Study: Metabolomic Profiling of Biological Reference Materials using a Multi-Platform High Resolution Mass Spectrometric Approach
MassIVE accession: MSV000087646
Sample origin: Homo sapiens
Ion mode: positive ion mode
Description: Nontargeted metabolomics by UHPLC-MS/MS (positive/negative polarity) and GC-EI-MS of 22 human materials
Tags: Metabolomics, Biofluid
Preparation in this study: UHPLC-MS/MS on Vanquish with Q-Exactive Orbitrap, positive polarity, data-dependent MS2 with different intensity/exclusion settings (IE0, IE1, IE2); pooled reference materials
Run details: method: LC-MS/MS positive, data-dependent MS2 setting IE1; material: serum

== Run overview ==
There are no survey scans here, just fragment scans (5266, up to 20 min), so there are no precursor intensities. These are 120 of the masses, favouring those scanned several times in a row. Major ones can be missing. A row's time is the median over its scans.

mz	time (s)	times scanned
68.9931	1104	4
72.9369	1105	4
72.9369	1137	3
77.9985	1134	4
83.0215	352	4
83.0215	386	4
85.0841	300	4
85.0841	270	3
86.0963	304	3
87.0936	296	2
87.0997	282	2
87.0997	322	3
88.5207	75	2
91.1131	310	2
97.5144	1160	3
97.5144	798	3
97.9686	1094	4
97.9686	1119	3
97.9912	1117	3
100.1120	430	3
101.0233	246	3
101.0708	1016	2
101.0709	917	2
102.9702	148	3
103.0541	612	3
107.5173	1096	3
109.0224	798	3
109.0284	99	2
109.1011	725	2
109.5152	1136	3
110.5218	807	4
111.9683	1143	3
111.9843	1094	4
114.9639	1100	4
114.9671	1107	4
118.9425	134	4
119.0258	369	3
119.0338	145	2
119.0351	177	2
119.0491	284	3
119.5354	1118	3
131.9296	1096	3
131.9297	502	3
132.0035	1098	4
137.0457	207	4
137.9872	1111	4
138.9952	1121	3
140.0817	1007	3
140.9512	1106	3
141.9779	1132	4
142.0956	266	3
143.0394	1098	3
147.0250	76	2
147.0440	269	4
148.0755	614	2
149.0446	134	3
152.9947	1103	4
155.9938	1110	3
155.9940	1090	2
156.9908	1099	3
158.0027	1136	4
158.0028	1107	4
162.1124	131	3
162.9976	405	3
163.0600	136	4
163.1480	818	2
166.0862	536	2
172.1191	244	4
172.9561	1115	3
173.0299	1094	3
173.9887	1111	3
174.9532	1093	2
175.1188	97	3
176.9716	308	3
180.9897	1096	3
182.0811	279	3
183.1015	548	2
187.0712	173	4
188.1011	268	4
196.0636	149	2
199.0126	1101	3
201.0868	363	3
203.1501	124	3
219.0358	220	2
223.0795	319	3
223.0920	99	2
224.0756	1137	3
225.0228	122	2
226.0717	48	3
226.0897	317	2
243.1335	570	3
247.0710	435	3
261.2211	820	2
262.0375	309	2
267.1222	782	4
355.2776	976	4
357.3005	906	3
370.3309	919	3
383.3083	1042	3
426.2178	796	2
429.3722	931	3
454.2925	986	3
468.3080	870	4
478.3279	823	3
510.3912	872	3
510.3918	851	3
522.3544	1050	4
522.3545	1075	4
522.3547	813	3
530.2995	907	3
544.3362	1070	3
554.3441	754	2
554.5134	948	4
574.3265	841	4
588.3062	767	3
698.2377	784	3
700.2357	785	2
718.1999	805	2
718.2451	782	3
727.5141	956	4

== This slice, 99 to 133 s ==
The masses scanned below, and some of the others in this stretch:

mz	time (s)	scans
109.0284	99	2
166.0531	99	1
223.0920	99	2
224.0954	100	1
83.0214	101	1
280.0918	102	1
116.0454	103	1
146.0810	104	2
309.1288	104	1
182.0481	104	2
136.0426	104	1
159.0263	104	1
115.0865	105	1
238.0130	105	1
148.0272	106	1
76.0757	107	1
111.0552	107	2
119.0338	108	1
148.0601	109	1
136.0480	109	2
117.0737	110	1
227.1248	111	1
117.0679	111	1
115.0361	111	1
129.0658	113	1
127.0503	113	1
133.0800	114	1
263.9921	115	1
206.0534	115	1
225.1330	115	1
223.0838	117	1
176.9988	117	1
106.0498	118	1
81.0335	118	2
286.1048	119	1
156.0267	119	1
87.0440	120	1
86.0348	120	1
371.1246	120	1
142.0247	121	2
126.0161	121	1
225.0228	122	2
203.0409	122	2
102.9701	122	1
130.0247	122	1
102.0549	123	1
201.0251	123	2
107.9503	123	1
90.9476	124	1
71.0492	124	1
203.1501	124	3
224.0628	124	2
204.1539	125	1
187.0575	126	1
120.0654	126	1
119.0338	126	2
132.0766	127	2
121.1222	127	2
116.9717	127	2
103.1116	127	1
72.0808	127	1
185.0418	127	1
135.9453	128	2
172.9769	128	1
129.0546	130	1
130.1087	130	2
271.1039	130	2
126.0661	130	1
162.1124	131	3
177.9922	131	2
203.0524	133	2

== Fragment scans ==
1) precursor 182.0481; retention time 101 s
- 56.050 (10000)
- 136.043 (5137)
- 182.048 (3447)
Likely methionine sulfone, CS(=O)(=O)CCC(N)C(=O)O or a close isomer (C5H11NO4S, [M+H]+). Likely class: Carboxylic acids and derivatives.
Possible structures for C5H11NO4S [M+H]+ (probability):
- methionine sulfone, CS(=O)(=O)CCC(N)C(=O)O 0.47
- something else 0.53
Assigned peaks:
- m/z 56.050 C3H6N+
- m/z 136.043 C4H10NO2S+
- m/z 182.048 C5H12NO4S+ precursor

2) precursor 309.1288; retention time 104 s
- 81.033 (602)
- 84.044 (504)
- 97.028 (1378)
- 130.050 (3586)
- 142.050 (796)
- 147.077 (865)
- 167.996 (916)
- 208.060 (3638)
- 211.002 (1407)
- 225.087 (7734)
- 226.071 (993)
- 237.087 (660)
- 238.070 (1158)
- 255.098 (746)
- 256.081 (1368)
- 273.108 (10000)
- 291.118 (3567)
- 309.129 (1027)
C11H21N2O8+; most likely C11H20N2O8 as [M+H]+. No structure assigned. Likely class: Carboxylic acids and derivatives.
Possible structures for C11H20N2O8 [M+H]+ (probability):
- NC(=O)CCC(NCC(=O)C(O)C(O)C(O)CO)C(=O)O 0.45
- NC(=O)CCC(NC(C=O)C(O)C(O)C(O)CO)C(=O)O (in silico) 0.03
- something else 0.52
Assigned peaks:
- m/z 81.033 C5H5O+
- m/z 84.044 C4H6NO+
- m/z 97.028 C5H5O2+
- m/z 130.050 C5H8NO3+
- m/z 142.050 C6H8NO3+
- m/z 147.077 C5H11N2O3+
- m/z 208.060 C10H10NO4+
- m/z 225.087 C10H13N2O4+
- m/z 226.071 C10H12NO5+
- m/z 237.087 C11H13N2O4+
- m/z 238.070 C11H12NO5+
- m/z 255.098 C11H15N2O5+
- m/z 256.081 C11H14NO6+
- m/z 273.108 C11H17N2O6+
- m/z 291.118 C11H19N2O7+
- m/z 309.129 C11H21N2O8+ precursor

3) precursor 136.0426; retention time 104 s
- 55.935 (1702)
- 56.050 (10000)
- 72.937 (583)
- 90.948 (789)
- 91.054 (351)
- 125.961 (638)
Ion formula C4H10NO2S+; adduct and structure open. Possibly formed in the source.
Assigned peaks:
- m/z 56.050 C3H6N+

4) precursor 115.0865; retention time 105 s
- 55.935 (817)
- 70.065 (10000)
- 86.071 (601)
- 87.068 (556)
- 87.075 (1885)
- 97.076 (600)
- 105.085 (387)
Ion formula C5H11N2O+; adduct and structure open. Likely class: Carboxylic acids and derivatives. Possibly formed in the source.
Assigned peaks:
- m/z 70.065 C4H8N+
- m/z 97.076 C5H9N2+

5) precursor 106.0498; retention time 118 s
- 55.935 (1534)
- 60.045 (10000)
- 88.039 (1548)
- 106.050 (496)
C3H8NO3+; most likely C3H7NO3 as [M+H]+. No structure assigned. Likely class: Carboxylic acids and derivatives.
Possible structures for C3H7NO3 [M+H]+ (probability):
- SERINE, NC(CO)C(=O)O 0.28
- something else 0.72
Assigned peaks:
- m/z 60.045 C2H6NO+
- m/z 88.039 C3H6NO2+
- m/z 106.050 C3H8NO3+ precursor

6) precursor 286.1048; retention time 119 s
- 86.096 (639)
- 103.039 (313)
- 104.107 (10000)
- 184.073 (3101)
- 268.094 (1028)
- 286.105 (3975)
Ion formula C9H21NO7P+; adduct and structure open. Likely class: Glycerophospholipids.
Possible structures (probability):
- alpha-lysophosphatidylcholine, C[N+](C)(C)CCOP(=O)(O)OCC(CO)OC=O as [M+H]+ 0.23
- C[N+](C)(C)CCOP(=O)([O-])OCC(O)COC=O as [M+H]+ (in silico) 0.14
- something else 0.63
Assigned peaks:
- m/z 86.096 C5H12N+
- m/z 104.107 C5H14NO+
- m/z 184.073 C5H15NO4P+
- m/z 268.094 C9H19NO6P+
- m/z 286.105 C9H21NO7P+ precursor

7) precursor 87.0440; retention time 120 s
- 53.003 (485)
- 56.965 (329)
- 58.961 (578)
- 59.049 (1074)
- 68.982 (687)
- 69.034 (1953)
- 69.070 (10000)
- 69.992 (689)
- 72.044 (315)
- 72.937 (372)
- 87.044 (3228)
Ion formula C4H7O2+; adduct and structure open. A better scan would help confirm this.

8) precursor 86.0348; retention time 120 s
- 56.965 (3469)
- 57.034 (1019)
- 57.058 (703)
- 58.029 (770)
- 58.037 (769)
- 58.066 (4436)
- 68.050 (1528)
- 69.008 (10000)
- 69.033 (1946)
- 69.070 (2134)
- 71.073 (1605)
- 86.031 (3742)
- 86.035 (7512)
C2H4N3O+; most likely C2H3N3O as [M+H]+. No structure assigned.

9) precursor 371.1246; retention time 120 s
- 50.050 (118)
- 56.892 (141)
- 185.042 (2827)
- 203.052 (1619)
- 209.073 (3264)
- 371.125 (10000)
Losses from the precursor: C6H10O5 to 209.073. Formula candidates: C14H24N2NaO6S+ 0.17.

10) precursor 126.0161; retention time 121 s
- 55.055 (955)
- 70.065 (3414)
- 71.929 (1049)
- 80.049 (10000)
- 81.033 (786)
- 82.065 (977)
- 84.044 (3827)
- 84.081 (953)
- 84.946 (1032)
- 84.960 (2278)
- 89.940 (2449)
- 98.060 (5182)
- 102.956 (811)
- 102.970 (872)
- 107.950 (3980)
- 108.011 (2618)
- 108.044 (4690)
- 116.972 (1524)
Ion formula probably C3H5NNaO3+. Another ion of the same compound would help confirm this. Some main peaks are unassigned, so the spectrum may be mixed.

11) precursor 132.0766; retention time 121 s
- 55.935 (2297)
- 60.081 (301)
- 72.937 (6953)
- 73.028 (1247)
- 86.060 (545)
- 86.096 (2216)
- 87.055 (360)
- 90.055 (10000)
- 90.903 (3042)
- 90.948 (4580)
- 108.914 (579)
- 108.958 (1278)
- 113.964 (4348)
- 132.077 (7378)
[M+H]+ of C4H9N3O2, probably Creatine, CN(CC(=O)O)C(=N)N. Some main peaks are unassigned, so the spectrum may be mixed.

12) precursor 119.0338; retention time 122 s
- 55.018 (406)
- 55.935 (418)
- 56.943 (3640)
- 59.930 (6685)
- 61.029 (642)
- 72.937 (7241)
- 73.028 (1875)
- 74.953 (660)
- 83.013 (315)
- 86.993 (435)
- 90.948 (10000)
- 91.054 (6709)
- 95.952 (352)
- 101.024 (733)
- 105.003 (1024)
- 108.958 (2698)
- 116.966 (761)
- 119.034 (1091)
C4H7O4+; most likely C4H6O4 as [M+H]+. No structure assigned. Some main peaks are unassigned, so the spectrum may be mixed.

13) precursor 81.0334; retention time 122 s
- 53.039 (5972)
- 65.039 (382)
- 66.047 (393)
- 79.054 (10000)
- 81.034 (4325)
Ion formula C5H5O+; adduct and structure open.

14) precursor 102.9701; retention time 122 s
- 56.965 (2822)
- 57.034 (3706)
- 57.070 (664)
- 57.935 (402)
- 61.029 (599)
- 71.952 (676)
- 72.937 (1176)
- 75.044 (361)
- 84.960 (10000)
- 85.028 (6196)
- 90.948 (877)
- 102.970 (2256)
Likely inorganic or metal-containing ion.

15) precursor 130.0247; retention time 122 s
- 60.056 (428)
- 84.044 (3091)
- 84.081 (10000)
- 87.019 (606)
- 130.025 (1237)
C3H4N3O3+; most likely C3H3N3O3 as [M+H]+. No structure assigned. Some main peaks are unassigned, so the spectrum may be mixed.

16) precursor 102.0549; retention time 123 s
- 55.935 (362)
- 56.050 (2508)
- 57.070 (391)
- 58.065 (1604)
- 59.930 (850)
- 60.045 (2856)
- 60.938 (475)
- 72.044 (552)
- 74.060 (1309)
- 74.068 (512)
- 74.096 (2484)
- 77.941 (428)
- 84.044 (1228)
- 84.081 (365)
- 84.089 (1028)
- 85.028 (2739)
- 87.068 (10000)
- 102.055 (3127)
C4H8NO2+; most likely C4H7NO2 as [M+H]+. No structure assigned.

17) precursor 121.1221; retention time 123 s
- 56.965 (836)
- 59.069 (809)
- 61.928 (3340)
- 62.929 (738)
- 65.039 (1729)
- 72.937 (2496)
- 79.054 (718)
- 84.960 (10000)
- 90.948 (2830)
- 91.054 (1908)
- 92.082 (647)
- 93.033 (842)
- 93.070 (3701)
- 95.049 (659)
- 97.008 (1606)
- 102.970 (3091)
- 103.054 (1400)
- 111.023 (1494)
Ion formula C6H17O2+; adduct and structure open. Another ion of the same compound would help confirm this. Some main peaks are unassigned, so the spectrum may be mixed.

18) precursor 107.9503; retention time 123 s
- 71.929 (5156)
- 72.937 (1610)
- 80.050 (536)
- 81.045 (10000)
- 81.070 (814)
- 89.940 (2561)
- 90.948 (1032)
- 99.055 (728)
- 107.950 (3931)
Likely inorganic or metal-containing ion.

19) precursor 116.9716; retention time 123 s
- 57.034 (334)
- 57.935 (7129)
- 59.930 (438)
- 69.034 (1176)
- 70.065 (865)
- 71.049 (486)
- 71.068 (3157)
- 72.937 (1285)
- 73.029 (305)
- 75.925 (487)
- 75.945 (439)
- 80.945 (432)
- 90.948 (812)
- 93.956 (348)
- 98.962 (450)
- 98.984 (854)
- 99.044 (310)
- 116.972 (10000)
Unknown.

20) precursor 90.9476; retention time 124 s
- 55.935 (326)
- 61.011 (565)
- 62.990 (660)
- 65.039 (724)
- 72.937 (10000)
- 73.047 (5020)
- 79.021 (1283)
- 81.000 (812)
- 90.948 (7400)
Losses from the precursor: H2O to 72.937.

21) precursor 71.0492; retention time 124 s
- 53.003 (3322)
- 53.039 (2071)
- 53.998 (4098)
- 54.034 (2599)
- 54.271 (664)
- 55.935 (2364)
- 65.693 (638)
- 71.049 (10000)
Ion formula probably C4H7O+. A better scan would help confirm this.

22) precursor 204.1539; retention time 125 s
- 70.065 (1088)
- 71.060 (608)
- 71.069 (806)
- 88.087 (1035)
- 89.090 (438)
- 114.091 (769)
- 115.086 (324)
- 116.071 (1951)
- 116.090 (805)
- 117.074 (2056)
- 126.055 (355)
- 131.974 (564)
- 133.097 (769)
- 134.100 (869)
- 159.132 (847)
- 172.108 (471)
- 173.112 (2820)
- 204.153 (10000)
Ion formula C8H19N4O2+; adduct and structure open. What was isolated is the M+1 isotope of that ion.

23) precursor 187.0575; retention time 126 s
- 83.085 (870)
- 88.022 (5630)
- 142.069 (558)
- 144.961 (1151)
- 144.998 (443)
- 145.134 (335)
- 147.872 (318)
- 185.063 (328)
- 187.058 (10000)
Ion formula C6H12NaO5+; adduct and structure open. Another ion of the same compound would help confirm this.

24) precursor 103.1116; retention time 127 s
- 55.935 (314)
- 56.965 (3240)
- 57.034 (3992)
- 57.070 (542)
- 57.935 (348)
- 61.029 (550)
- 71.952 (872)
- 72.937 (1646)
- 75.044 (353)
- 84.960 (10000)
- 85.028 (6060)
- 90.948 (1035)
C6H15O+; most likely C6H14O as [M+H]+. No structure assigned. Some main peaks are unassigned, so the spectrum may be mixed.

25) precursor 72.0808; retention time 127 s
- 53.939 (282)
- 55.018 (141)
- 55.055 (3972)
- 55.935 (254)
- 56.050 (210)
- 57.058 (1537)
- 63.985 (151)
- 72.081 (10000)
C4H10N+; most likely C4H9N as [M+H]+. No structure assigned.
Possible structures (probability):
- Pyrrolidine, C1CCNC1 as [M+H]+ 0.37
- 1-amino-2-methylpropan-2-ol, CC(C)(O)CN as [M+H-H2O]+ 0.05
- something else 0.58
Assigned peaks:
- m/z 55.055 C4H7+
- m/z 56.050 C3H6N+
- m/z 72.081 C4H10N+ precursor

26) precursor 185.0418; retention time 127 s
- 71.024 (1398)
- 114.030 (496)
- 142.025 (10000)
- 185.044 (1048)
Ion formula probably C6H10NaO5+. A better scan would help confirm this.

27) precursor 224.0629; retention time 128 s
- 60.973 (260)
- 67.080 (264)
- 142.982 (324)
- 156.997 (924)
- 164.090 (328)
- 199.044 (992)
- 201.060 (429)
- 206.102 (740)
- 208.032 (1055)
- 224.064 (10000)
Ion formula probably C7H11N3NaO4+. Another ion of the same compound would help confirm this.

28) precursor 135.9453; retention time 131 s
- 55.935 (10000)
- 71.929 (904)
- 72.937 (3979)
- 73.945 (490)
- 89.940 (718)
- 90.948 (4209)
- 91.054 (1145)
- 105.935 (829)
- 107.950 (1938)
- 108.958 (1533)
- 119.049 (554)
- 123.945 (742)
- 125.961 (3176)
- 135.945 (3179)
Likely inorganic or metal-containing ion.

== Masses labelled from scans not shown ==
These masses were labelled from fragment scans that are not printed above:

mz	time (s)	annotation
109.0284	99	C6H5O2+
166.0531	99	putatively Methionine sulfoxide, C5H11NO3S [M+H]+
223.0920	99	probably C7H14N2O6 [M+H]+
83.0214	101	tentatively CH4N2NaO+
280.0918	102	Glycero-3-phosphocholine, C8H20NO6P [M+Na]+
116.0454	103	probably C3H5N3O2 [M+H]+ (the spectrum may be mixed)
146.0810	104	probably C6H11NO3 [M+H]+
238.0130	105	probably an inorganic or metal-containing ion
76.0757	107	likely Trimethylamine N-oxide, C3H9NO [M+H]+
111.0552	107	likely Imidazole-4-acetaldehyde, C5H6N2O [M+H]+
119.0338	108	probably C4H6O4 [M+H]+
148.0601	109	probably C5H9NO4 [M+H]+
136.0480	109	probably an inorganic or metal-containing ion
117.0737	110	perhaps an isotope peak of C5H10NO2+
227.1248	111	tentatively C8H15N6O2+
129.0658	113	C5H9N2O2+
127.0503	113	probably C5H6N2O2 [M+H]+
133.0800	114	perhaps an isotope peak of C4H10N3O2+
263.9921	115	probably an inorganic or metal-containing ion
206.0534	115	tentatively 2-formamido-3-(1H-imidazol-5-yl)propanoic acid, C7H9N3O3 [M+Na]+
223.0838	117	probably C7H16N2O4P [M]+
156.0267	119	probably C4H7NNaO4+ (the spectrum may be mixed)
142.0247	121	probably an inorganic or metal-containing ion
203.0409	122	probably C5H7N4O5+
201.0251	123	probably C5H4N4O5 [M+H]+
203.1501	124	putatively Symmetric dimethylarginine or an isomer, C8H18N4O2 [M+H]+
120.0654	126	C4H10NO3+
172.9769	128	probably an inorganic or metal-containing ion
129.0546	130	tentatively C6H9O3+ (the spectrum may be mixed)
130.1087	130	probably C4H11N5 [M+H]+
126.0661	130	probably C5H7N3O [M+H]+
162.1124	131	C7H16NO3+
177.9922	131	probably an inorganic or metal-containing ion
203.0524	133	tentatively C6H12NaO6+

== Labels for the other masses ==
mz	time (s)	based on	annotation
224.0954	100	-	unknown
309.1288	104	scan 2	probably C11H20N2O8 [M+H]+
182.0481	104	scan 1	likely methionine sulfone or an isomer, C5H11NO4S [M+H]+
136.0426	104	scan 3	C4H10NO2S+
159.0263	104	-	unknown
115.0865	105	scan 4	C5H11N2O+
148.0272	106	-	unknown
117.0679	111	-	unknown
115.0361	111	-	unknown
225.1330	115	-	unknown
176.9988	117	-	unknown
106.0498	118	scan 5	probably C3H7NO3 [M+H]+
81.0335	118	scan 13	probably C5H5O+
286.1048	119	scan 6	C9H21NO7P+
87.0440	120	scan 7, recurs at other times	probably C4H7O2+ (perhaps background, or a peak's tail)
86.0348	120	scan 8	probably C2H3N3O [M+H]+
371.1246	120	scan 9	unknown
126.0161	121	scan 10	tentatively C3H5NNaO3+ (the spectrum may be mixed)
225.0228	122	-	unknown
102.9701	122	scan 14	probably an inorganic or metal-containing ion
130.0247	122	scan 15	probably C3H3N3O3 [M+H]+ (the spectrum may be mixed)
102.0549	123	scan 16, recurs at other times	probably C4H7NO2 [M+H]+ (perhaps background, or a peak's tail)
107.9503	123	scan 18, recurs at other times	probably an inorganic or metal-containing ion (perhaps background, or a peak's tail)
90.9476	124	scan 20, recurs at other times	unknown (perhaps background, or a peak's tail)
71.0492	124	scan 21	tentatively C4H7O+
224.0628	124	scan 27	tentatively C7H11N3NaO4+
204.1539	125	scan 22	perhaps an isotope peak of C8H19N4O2+
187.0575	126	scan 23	probably C6H12NaO5+
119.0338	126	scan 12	probably C4H6O4 [M+H]+ (the spectrum may be mixed)
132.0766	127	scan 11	likely Creatine, C4H9N3O2 [M+H]+ (the spectrum may be mixed)
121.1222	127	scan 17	probably C6H17O2+ (the spectrum may be mixed)
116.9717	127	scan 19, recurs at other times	unknown (perhaps background, or a peak's tail)
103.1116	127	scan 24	probably C6H14O [M+H]+ (the spectrum may be mixed)
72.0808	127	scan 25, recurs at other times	probably C4H9N [M+H]+ (perhaps background, or a peak's tail)
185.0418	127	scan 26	tentatively C6H10NaO5+
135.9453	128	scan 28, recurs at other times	probably an inorganic or metal-containing ion (perhaps background, or a peak's tail)
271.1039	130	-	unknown